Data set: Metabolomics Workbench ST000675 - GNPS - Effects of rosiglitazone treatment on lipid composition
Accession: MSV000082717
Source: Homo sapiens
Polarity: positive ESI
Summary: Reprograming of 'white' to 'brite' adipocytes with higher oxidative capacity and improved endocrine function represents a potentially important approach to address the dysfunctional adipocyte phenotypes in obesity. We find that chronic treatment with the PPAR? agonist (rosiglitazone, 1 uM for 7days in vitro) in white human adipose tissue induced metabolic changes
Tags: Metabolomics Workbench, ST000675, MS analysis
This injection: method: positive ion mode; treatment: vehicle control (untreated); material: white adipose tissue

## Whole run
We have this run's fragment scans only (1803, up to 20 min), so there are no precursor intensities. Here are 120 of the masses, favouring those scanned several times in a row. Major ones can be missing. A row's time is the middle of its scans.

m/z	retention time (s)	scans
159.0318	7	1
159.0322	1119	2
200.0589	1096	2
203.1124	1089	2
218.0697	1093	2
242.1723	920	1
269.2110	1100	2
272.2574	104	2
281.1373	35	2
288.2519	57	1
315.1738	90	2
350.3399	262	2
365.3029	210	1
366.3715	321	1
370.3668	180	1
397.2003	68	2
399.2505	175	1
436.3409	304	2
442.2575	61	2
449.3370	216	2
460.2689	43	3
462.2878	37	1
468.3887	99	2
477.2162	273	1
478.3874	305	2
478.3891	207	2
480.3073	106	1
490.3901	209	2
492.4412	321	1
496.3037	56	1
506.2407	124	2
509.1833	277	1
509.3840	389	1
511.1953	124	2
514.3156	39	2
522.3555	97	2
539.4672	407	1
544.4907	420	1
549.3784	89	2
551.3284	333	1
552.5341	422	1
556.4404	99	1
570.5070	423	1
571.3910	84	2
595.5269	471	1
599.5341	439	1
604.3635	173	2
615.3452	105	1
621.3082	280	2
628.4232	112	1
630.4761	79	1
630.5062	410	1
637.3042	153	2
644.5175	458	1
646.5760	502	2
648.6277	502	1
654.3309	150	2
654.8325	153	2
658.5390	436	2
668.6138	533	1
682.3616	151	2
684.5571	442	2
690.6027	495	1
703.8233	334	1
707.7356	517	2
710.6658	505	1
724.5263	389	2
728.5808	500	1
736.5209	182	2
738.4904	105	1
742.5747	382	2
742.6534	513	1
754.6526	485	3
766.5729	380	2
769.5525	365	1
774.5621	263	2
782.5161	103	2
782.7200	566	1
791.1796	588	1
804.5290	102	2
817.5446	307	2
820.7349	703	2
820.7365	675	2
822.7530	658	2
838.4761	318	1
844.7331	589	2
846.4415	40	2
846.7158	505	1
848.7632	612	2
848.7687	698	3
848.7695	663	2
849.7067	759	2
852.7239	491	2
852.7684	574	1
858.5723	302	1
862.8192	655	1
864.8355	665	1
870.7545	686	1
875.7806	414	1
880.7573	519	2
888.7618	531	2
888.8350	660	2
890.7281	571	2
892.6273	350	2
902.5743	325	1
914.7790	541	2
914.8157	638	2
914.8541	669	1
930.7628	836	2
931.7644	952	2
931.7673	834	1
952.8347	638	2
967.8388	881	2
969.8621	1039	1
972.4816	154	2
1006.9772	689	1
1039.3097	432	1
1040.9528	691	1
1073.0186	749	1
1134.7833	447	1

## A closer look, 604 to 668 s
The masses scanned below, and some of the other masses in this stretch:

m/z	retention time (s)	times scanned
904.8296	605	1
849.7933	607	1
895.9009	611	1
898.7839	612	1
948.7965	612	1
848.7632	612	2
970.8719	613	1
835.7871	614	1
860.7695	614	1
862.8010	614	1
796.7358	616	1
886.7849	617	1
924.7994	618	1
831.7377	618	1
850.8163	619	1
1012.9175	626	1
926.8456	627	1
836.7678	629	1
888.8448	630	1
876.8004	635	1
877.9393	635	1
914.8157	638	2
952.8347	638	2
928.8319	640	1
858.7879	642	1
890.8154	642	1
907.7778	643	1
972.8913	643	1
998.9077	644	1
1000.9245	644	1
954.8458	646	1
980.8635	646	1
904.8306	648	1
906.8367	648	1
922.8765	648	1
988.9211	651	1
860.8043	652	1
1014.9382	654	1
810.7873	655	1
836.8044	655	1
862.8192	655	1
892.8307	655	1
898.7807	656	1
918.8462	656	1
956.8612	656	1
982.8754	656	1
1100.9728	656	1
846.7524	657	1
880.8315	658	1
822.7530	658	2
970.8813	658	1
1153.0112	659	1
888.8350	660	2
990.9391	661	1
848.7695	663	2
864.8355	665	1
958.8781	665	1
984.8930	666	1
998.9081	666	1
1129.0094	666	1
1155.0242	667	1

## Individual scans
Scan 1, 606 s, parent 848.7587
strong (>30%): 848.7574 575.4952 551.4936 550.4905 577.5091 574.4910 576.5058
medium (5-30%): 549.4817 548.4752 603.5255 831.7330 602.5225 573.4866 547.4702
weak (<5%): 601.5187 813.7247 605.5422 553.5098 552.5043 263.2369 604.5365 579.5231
Composition C53H100NO6+; not identified further. What was isolated is the M+2 isotope of that ion.

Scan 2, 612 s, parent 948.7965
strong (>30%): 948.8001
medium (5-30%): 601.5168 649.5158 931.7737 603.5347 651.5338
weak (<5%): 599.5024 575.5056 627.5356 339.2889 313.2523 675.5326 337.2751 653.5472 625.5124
Level 3: TG 58:8 | C61H102O6 | [M+NH4]+.
Annotated peaks:
948.8001 C61H106NO6+ (precursor)
931.7737 C61H103O6+
675.5326 C45H71O4+
653.5472 C43H73O4+
651.5338 C43H71O4+
627.5356 C41H71O4+
603.5347 C39H71O4+
601.5168 C39H69O4+
599.5024 C39H67O4+
575.5056 C37H67O4+
339.2889 C21H39O3+
337.2751 C21H37O3+
313.2523 C22H33O+

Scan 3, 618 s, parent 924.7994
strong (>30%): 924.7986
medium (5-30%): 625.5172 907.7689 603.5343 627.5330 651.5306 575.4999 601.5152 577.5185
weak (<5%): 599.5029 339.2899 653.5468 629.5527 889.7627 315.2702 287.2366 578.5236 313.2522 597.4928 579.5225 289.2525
Composition C59H106NO6+; not identified further. Confidence 0.99.
Annotated peaks:
924.7986 C59H106NO6+ (precursor)
889.7627 C59H101O5+
629.5527 C41H73O4+
627.5330 C41H71O4+
625.5172 C41H69O4+
603.5343 C39H71O4+
599.5029 C39H67O4+
577.5185 C37H69O4+
339.2899 C21H39O3+
315.2702 C22H35O+
287.2366 C20H31O+

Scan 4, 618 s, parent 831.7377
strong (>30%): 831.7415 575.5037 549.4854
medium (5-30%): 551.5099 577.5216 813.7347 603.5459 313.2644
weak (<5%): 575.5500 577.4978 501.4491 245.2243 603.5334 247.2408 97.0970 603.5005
Likely formula C53H98O6 ([M+H]+, ion C53H99O6+). Confidence 0.96.
Annotated peaks:
831.7415 C53H99O6+ (precursor)
813.7347 C53H97O5+
577.5216 C37H69O4+
575.5037 C37H67O4+
549.4854 C35H65O4+

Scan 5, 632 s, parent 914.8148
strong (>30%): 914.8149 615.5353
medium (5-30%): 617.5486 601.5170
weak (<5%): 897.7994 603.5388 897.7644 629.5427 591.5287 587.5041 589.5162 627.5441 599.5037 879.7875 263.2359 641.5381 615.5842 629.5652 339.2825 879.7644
Level 3: TG 55:4 | C58H104O6 | [M+NH4]+.
Annotated peaks:
914.8149 C58H108NO6+ (precursor)
617.5486 C40H73O4+
615.5353 C40H71O4+
603.5388 C39H71O4+
601.5170 C39H69O4+
599.5037 C39H67O4+
589.5162 C38H69O4+
587.5041 C38H67O4+

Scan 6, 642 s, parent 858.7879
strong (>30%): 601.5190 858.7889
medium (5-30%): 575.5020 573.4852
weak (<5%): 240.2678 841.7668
Ion formula probably C55H104NO5+.
Annotated peaks:
858.7889 C55H104NO5+ (precursor)
601.5190 C39H69O4+
575.5020 C37H67O4+
573.4852 C37H65O4+

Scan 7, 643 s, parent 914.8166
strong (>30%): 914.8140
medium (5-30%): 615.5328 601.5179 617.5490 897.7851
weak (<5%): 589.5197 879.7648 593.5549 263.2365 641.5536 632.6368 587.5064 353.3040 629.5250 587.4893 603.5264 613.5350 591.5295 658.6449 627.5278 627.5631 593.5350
Lipid: TG 55:4 (C58H104O6, [M+NH4]+).
Annotated peaks:
914.8140 C58H108NO6+ (precursor)
641.5536 C42H73O4+
632.6368 C42H82NO2+
617.5490 C40H73O4+
615.5328 C40H71O4+
601.5179 C39H69O4+
589.5197 C38H69O4+
587.5064 C38H67O4+
353.3040 C22H41O3+
263.2365 C18H31O+

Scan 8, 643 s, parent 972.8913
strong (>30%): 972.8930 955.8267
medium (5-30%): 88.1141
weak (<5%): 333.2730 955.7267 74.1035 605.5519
Ion formula probably C62H118NO6+.

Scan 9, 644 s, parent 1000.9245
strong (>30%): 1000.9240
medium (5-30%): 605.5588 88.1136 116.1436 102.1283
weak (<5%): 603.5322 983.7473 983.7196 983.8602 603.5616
Ion formula probably C64H122NO6+.

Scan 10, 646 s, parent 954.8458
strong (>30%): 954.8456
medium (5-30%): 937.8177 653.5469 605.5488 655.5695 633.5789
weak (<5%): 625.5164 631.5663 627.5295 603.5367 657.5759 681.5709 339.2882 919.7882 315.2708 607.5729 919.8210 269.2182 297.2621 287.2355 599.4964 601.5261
[M+NH4]+ of TG 58:5, C61H108O6 (rule-based lipid annotation). Sum composition; the individual chains are not resolved.
Annotated peaks:
954.8456 C61H112NO6+ (precursor)
937.8177 C61H109O6+
681.5709 C44H75NO4+•
655.5695 C43H75O4+
633.5789 C41H77O4+
631.5663 C41H75O4+
625.5164 C41H69O4+
605.5488 C39H73O4+
603.5367 C39H71O4+
339.2882 C21H39O3+

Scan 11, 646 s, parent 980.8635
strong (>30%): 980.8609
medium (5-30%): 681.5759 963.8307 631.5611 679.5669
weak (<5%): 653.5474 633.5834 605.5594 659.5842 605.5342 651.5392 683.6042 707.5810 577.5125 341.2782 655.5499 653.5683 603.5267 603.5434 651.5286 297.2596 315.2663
Precursor ion composition C63H114NO6+; no structure assigned.
Annotated peaks:
980.8609 C63H114NO6+ (precursor)
679.5669 C45H75O4+
659.5842 C42H77NO4+•
653.5474 C43H73O4+
651.5392 C43H71O4+
633.5834 C41H77O4+
297.2596 C22H33+

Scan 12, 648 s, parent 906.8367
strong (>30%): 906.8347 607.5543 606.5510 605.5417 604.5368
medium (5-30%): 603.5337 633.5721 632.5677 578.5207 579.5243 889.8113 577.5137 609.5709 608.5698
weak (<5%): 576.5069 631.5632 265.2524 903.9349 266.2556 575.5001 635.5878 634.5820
Composition C57H110NO6+; not identified further. What was isolated is the M+2 isotope of that ion. Confidence 0.94.

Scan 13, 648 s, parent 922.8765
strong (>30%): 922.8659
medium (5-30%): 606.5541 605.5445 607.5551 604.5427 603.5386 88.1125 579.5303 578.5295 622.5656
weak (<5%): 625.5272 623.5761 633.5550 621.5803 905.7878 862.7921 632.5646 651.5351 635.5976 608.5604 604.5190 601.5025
Ion formula probably C58H116NO6+.

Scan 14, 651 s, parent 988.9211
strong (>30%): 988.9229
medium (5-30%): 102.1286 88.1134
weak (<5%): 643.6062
Ion formula probably C63H122NO6+. A better scan would help confirm this. Confidence 0.87.

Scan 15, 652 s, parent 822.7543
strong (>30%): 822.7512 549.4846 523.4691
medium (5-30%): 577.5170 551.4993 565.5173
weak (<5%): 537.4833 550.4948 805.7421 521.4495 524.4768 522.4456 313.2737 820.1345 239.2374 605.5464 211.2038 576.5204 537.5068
Lipid: TG 48:1 (C51H96O6, [M+NH4]+).
Annotated peaks:
822.7512 C51H100NO6+ (precursor)
577.5170 C37H69O4+
565.5173 C36H69O4+

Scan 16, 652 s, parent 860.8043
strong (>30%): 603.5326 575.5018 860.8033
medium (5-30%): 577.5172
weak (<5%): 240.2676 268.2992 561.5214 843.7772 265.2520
Likely formula C55H102O5 ([M+NH4]+, ion C55H106NO5+). Confidence 0.97.
Annotated peaks:
860.8033 C55H106NO5+ (precursor)
603.5326 C39H71O4+
577.5172 C37H69O4+
575.5018 C37H67O4+

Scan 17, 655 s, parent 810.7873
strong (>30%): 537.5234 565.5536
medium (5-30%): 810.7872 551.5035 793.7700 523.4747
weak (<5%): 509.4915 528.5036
Ion formula probably C51H104NO5+.
Annotated peaks:
810.7872 C51H104NO5+ (precursor)
793.7700 C51H101O5+
565.5536 C37H73O3+
537.5234 C35H69O3+

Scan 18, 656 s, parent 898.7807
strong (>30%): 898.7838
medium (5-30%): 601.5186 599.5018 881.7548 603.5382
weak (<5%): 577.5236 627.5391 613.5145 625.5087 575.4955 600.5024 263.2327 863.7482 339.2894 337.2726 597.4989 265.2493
triacylglycerol; TG 54:5; C57H100O6; [M+NH4]+.
Annotated peaks:
898.7838 C57H104NO6+ (precursor)
863.7482 C57H99O5+
627.5391 C41H71O4+
603.5382 C39H71O4+
601.5186 C39H69O4+
599.5018 C39H67O4+
577.5236 C40H67NO+•
339.2894 C21H39O3+

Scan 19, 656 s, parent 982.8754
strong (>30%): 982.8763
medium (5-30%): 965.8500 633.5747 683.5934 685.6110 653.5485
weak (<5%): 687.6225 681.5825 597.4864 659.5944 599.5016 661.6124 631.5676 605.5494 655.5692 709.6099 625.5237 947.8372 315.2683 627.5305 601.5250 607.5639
triacylglycerol; TG 60:5; C63H112O6; [M+NH4]+.
Annotated peaks:
982.8763 C63H116NO6+ (precursor)
965.8500 C63H113O6+
709.6099 C47H81O4+
685.6110 C45H81O4+
681.5825 C45H77O4+
661.6124 C43H81O4+
659.5944 C43H79O4+
655.5692 C43H75O4+
653.5485 C43H73O4+
631.5676 C41H75O4+
607.5639 C39H75O4+
605.5494 C39H73O4+
599.5016 C39H67O4+
597.4864 C39H65O4+
315.2683 C22H35O+

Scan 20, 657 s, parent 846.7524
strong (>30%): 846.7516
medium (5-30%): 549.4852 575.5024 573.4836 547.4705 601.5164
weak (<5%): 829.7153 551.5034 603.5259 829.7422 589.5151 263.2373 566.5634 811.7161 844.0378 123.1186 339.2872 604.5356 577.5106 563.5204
triacylglycerol; TG 50:3; C53H96O6; [M+NH4]+.
Annotated peaks:
846.7516 C53H100NO6+ (precursor)
601.5164 C39H69O4+
575.5024 C37H67O4+
551.5034 C35H67O4+
549.4852 C35H65O4+
547.4705 C35H63O4+
263.2373 C18H31O+

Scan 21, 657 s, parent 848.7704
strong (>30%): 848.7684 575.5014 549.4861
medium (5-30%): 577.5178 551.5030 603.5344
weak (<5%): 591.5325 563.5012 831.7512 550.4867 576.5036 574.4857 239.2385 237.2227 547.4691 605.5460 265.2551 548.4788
Lipid: TG 50:2 (C53H98O6, [M+NH4]+).
Annotated peaks:
848.7684 C53H102NO6+ (precursor)
603.5344 C39H71O4+
591.5325 C38H71O4+
577.5178 C37H69O4+
575.5014 C37H67O4+
563.5012 C36H67O4+
551.5030 C35H67O4+
549.4861 C35H65O4+

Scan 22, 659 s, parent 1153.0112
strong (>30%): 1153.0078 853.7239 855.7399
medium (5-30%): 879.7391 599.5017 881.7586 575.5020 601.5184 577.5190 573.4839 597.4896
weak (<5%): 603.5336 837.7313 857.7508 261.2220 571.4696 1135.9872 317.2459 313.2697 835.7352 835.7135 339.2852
Likely formula C73H130O8 ([M+NH4]+, ion C73H134NO8+).

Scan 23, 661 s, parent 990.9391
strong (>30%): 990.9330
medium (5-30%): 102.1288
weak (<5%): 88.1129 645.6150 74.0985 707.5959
Small ions: 102.1288 C6H16N+, 88.1129 C5H14N+.

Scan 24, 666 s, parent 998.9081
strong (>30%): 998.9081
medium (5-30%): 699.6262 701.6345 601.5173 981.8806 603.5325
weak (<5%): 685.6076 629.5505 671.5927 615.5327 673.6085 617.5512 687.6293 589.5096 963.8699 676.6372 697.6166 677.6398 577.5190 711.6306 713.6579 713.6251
The ion is best explained as C64H120NO6+.
Annotated peaks:
998.9081 C64H120NO6+ (precursor)
981.8806 C64H117O6+
963.8699 C64H115O5+
701.6345 C45H83NO4+•
699.6262 C46H83O4+
687.6293 C45H83O4+
629.5505 C41H73O4+
617.5512 C40H73O4+
615.5327 C40H71O4+
603.5325 C39H71O4+
601.5173 C39H69O4+

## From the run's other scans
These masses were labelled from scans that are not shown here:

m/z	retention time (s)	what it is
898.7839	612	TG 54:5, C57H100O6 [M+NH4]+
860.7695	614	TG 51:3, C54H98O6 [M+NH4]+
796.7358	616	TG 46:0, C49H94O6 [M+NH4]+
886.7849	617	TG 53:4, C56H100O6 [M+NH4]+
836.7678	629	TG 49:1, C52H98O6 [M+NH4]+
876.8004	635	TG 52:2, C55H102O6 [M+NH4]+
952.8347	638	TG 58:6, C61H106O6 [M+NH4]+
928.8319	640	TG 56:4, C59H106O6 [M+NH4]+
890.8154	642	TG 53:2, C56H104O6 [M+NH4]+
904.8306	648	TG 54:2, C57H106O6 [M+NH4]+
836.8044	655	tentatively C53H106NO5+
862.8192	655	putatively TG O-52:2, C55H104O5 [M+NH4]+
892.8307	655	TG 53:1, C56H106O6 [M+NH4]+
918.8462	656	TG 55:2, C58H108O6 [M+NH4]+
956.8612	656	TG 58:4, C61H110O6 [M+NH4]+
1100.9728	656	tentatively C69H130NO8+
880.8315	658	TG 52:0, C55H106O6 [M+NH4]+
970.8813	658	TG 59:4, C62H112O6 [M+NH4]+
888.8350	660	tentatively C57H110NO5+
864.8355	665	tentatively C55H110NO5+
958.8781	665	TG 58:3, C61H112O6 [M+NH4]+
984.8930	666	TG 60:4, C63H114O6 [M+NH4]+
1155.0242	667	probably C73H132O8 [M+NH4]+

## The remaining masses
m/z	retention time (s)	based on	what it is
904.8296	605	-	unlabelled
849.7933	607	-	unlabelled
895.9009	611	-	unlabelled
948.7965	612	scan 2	TG 58:8, C61H102O6 [M+NH4]+
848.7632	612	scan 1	perhaps an isotope peak of C53H100NO6+
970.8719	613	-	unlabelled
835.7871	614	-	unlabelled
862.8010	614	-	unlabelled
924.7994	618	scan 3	C59H106NO6+
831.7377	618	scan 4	probably C53H98O6 [M+H]+
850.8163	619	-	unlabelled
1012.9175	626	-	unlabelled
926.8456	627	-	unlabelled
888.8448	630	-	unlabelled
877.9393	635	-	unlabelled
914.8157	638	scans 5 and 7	TG 55:4, C58H104O6 [M+NH4]+
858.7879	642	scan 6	tentatively C55H104NO5+
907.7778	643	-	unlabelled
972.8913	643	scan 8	tentatively C62H118NO6+
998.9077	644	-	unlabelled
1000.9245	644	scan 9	tentatively C64H122NO6+
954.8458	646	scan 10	TG 58:5, C61H108O6 [M+NH4]+
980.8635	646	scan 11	C63H114NO6+
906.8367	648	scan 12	perhaps an isotope peak of C57H110NO6+
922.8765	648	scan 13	tentatively C58H116NO6+
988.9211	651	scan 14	tentatively C63H122NO6+
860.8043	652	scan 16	probably C55H102O5 [M+NH4]+
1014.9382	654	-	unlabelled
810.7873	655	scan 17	tentatively C51H104NO5+
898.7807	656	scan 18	TG 54:5, C57H100O6 [M+NH4]+
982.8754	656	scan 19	TG 60:5, C63H112O6 [M+NH4]+
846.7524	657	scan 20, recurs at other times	TG 50:3, C53H96O6 [M+NH4]+ (perhaps background, or a peak's tail)
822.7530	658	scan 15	TG 48:1, C51H96O6 [M+NH4]+
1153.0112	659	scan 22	probably C73H130O8 [M+NH4]+
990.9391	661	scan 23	unlabelled
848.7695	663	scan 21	TG 50:2, C53H98O6 [M+NH4]+
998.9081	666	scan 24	C64H120NO6+
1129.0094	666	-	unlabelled